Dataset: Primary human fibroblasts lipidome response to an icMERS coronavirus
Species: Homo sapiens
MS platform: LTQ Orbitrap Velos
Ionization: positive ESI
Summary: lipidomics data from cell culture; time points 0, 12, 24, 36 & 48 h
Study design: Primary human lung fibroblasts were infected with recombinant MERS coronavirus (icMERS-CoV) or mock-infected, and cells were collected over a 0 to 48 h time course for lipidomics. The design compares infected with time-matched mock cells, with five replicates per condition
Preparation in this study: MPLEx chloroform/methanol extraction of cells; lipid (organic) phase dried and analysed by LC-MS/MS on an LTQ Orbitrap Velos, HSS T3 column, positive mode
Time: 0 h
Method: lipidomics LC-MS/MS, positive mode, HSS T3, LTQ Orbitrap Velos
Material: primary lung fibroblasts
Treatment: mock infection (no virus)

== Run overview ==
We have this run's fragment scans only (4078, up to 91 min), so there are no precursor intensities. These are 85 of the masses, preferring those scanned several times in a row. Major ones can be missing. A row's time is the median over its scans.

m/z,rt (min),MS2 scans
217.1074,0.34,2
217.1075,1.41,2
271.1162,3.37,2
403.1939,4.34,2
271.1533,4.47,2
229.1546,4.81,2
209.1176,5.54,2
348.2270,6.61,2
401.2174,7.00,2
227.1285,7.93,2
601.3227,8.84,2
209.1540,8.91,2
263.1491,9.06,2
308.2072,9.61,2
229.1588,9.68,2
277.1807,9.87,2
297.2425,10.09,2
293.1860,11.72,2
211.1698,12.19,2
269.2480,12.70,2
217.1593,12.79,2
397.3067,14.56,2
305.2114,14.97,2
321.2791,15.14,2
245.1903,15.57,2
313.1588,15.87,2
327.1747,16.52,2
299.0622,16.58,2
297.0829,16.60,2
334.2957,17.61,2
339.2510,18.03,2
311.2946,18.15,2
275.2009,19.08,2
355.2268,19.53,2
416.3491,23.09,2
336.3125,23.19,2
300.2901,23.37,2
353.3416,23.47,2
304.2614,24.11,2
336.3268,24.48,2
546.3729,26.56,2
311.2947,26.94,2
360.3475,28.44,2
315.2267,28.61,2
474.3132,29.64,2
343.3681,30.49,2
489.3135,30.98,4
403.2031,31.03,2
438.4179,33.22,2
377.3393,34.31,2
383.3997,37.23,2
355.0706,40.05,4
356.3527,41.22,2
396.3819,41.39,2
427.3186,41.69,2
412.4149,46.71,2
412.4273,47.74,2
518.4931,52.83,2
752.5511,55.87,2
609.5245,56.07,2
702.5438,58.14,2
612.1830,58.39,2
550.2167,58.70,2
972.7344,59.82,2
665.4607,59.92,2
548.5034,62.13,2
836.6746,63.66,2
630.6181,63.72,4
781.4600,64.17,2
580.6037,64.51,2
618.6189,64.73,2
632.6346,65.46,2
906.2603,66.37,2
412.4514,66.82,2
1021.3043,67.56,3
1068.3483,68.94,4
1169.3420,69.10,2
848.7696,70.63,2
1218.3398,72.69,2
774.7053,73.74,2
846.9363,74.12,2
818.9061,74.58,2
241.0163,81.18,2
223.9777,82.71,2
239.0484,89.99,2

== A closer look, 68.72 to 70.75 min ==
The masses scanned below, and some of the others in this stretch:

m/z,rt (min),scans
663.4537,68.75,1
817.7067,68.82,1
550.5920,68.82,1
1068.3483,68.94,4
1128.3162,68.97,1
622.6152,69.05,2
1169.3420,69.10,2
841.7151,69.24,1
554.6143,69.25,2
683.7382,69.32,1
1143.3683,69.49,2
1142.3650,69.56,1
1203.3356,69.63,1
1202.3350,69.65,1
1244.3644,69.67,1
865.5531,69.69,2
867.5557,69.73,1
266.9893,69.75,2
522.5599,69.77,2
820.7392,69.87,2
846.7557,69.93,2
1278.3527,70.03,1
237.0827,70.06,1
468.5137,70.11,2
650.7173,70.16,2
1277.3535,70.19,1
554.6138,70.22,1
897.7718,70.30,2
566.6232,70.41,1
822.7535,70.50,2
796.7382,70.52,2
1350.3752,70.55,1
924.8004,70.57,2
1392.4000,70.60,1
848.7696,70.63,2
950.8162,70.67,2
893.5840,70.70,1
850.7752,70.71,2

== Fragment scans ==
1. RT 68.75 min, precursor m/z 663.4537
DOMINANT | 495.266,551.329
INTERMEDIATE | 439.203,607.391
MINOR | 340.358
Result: [M+H]+ of C42H63O4P, probably Tris(2,4-di-tert-butylphenyl)phosphate, CC(C)(C)c1ccc(OP(=O)(Oc2ccc(C(C)(C)C)cc2C(C)(C)C)Oc2ccc(C(C)(C)C)cc2C(C)(C)C)c(C(C)(C)C)c1. Estimated probability 0.80. Class: Organic phosphoric acids and derivatives.
Peak formulas, by exact mass:
  439.203 = C26H32O4P+
  495.266 = C30H40O4P+
  551.329 = C34H48O4P+
  607.391 = C38H56O4P+ (C4H8 lost)
Possible structures for C42H63O4P [M+H]+ (probability):
  Tris(2,4-di-tert-butylphenyl)phosphate, CC(C)(C)c1ccc(OP(=O)(Oc2ccc(C(C)(C)C)cc2C(C)(C)C)Oc2ccc(C(C)(C)C)cc2C(C)(C)C)c(C(C)(C)C)c1 80%
  tris(3,5-ditert-butylphenyl) phosphate, CC(C)(C)c1cc(OP(=O)(Oc2cc(C(C)(C)C)cc(C(C)(C)C)c2)Oc2cc(C(C)(C)C)cc(C(C)(C)C)c2)cc(C(C)(C)C)c1 4%
  none of these 16%

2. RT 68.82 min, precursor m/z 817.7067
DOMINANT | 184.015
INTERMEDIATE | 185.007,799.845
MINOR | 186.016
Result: Ion formula probably C47H96N2O6P+. The selected precursor is its M+2 isotope peak. Estimated probability 0.51.

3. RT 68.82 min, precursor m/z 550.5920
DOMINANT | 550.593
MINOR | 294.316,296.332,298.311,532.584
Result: Ion formula C37H76NO+; adduct and structure open. Estimated probability 0.98.
Peak formulas, by exact mass:
  294.316 = C20H40N+
  296.332 = C20H42N+
  298.311 = C19H40NO+
  532.584 = C37H74N+ (H2O lost)
  550.593 = precursor
Possible structures for C37H75NO [M+H]+ (probability):
  N-octadecylnonadecanamide, CCCCCCCCCCCCCCCCCCNC(=O)CCCCCCCCCCCCCCCCCC 26%
  N-methyl-N-octadecyloctadecanamide, CCCCCCCCCCCCCCCCCCN(C)C(=O)CCCCCCCCCCCCCCCCC 7%
  N,N-dioctadecylformamide, CCCCCCCCCCCCCCCCCCN(C=O)CCCCCCCCCCCCCCCCCC 5%
  none of these 62%

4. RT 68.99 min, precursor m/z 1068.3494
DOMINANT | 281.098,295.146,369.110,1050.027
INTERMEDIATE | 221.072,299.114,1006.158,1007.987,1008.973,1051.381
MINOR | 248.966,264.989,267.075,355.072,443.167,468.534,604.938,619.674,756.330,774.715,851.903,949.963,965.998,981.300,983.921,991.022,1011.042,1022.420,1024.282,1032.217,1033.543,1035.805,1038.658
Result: Reads as siloxane background ion. A better scan would help confirm this. Estimated probability 0.93.

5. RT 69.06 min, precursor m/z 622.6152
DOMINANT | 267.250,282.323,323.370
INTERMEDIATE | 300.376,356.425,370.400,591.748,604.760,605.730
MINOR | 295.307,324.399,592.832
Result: Ion formula probably C40H80NO3+. A better scan would help confirm this.

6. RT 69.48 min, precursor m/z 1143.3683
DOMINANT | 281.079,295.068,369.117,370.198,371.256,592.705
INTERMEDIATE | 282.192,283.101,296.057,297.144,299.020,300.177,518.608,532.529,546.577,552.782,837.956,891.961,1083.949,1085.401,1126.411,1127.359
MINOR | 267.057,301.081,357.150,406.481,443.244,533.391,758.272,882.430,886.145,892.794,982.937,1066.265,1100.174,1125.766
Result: Reads as siloxane background ion. A better scan would help confirm this. Estimated probability 0.93.

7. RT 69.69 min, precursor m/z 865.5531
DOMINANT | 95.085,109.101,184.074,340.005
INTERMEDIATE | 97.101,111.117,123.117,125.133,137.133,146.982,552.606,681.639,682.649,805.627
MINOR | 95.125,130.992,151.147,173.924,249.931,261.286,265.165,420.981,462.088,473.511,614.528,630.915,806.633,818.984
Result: Fragments with one fitting formula: 151.147 C11H19+, 137.133 C10H17+, 125.133 C9H17+, 123.117 C9H15+, 111.117 C8H15+, 109.101 C8H13+, 97.101 C7H13+, 95.085 C7H11+.

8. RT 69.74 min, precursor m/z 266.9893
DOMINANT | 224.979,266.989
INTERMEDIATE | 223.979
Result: Reads as inorganic or metal-containing ion. Estimated probability 0.80.

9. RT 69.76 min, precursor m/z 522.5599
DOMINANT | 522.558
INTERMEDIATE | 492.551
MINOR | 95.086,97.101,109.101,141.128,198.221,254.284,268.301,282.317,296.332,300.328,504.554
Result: Ion formula probably C35H72NO+. Estimated probability 0.78.
Peak formulas, by exact mass:
  95.086 = C7H11+
  97.101 = C7H13+
  109.101 = C8H13+
  141.128 = C9H17O+
  198.221 = C13H28N+
  254.284 = C17H36N+
  268.301 = C18H38N+
  282.317 = C19H40N+
  296.332 = C20H42N+
  300.328 = C19H42NO+
  492.551 = C34H70N+ (CH2O lost)
  522.558 = precursor

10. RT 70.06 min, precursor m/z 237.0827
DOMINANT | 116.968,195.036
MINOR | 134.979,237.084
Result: Reads as inorganic or metal-containing ion. Estimated probability 0.93.

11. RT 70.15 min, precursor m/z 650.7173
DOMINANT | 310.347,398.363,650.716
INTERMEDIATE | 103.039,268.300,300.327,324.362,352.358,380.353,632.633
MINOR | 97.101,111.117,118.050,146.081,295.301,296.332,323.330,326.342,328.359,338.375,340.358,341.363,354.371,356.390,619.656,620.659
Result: Reads as inorganic or metal-containing ion. A better scan would help confirm this. Estimated probability 0.66.

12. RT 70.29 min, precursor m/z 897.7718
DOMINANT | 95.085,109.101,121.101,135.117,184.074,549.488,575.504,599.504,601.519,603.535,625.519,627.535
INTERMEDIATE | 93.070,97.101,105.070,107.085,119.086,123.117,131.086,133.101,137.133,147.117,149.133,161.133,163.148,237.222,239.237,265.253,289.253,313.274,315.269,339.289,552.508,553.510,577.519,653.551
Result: Fragments with one fitting formula: 163.148 C12H19+, 161.133 C12H17+, 149.133 C11H17+, 147.117 C11H15+, 137.133 C10H17+, 135.117 C10H15+, 133.101 C10H13+, 131.086 C10H11+, 123.117 C9H15+, 121.101 C9H13+, 119.086 C9H11+, 109.101 C8H13+, 107.085 C8H11+, 105.070 C8H9+, 97.101 C7H13+, 95.085 C7H11+, 93.070 C7H9+.

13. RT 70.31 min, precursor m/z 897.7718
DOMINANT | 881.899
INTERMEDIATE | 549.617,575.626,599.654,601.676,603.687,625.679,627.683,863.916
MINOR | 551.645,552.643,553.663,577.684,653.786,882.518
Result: Ion formula probably C57H102NO6+. The selected precursor is its M+1 isotope peak.

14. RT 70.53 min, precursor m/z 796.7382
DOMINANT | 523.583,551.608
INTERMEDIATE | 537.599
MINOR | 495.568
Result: Ion formula probably C49H98NO6+.
Peak formulas, by exact mass:
  523.583 = C36H75O+
  537.599 = C37H77O+

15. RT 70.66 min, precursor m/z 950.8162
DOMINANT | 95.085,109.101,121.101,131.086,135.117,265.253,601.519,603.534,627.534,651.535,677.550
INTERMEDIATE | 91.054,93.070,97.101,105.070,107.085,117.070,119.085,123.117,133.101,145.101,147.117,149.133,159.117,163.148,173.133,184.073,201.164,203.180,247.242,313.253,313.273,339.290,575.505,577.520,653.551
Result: Lipid: TG 58:7 (C61H104O6, [M+NH4]+).
Peak formulas, by exact mass:
  91.054 = C7H7+
  93.070 = C7H9+
  95.085 = C7H11+
  97.101 = C7H13+
  105.070 = C8H9+
  107.085 = C8H11+
  109.101 = C8H13+
  117.070 = C9H9+
  119.085 = C9H11+
  121.101 = C9H13+
  123.117 = C9H15+
  131.086 = C10H11+
  133.101 = C10H13+
  135.117 = C10H15+
  145.101 = C11H13+
  147.117 = C11H15+
  149.133 = C11H17+
  159.117 = C12H15+
  163.148 = C12H19+
  173.133 = C13H17+
  201.164 = C15H21+
  203.180 = C15H23+
  247.242 = C18H31+
  265.253 = C18H33O+
  313.253 = C22H33O+
  313.273 = C19H37O3+
  339.290 = C21H39O3+
  575.505 = C37H67O4+
  577.520 = C37H69O4+
  601.519 = C39H69O4+
  603.534 = C39H71O4+
  627.534 = C41H71O4+
  651.535 = C43H71O4+
  653.551 = C43H73O4+
  677.550 = C45H73O4+

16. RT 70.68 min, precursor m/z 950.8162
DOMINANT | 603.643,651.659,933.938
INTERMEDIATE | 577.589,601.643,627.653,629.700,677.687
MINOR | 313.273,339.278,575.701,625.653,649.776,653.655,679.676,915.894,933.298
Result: Ion formula probably C61H108NO6+. A better scan would help confirm this.

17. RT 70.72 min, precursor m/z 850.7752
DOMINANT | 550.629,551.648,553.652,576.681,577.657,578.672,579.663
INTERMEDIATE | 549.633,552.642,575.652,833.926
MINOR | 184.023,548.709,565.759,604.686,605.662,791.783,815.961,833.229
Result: Ion formula probably C53H102NO6+. The selected precursor is its M+2 isotope peak.

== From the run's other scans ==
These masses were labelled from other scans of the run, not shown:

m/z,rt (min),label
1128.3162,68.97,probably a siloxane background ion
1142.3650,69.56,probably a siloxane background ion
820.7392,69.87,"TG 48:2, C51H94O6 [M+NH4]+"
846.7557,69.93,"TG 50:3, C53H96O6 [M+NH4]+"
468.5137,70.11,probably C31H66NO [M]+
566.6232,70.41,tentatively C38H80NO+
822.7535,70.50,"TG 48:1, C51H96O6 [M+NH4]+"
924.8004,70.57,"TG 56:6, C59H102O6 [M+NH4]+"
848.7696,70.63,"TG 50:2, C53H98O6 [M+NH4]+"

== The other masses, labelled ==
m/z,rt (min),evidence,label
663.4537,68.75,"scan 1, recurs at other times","likely Tris(2,4-di-tert-butylphenyl)phosphate, C42H63O4P [M+H]+, usually a lab contaminant (perhaps background, or a peak's tail)"
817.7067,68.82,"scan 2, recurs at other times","perhaps an isotope peak of C47H96N2O6P+ (perhaps background, or a peak's tail)"
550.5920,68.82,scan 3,C37H76NO+
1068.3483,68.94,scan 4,probably a siloxane background ion
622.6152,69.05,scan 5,tentatively C40H80NO3+
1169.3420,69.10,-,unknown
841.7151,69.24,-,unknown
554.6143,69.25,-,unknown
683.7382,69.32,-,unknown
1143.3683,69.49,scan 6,probably a siloxane background ion
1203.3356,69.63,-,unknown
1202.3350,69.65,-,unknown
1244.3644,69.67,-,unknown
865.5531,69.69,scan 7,unknown
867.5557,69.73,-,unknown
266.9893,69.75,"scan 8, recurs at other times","probably an inorganic or metal-containing ion (perhaps background, or a peak's tail)"
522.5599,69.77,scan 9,tentatively C35H72NO+
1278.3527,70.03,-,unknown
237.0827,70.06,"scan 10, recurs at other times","probably an inorganic or metal-containing ion (perhaps background, or a peak's tail)"
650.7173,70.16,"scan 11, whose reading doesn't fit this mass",unknown
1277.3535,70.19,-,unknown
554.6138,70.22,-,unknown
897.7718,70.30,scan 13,perhaps an isotope peak of C57H102NO6+
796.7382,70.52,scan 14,tentatively C49H98NO6+
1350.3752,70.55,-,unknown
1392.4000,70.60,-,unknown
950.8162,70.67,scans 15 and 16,"TG 58:7, C61H104O6 [M+NH4]+"
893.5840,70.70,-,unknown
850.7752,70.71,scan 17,perhaps an isotope peak of C53H102NO6+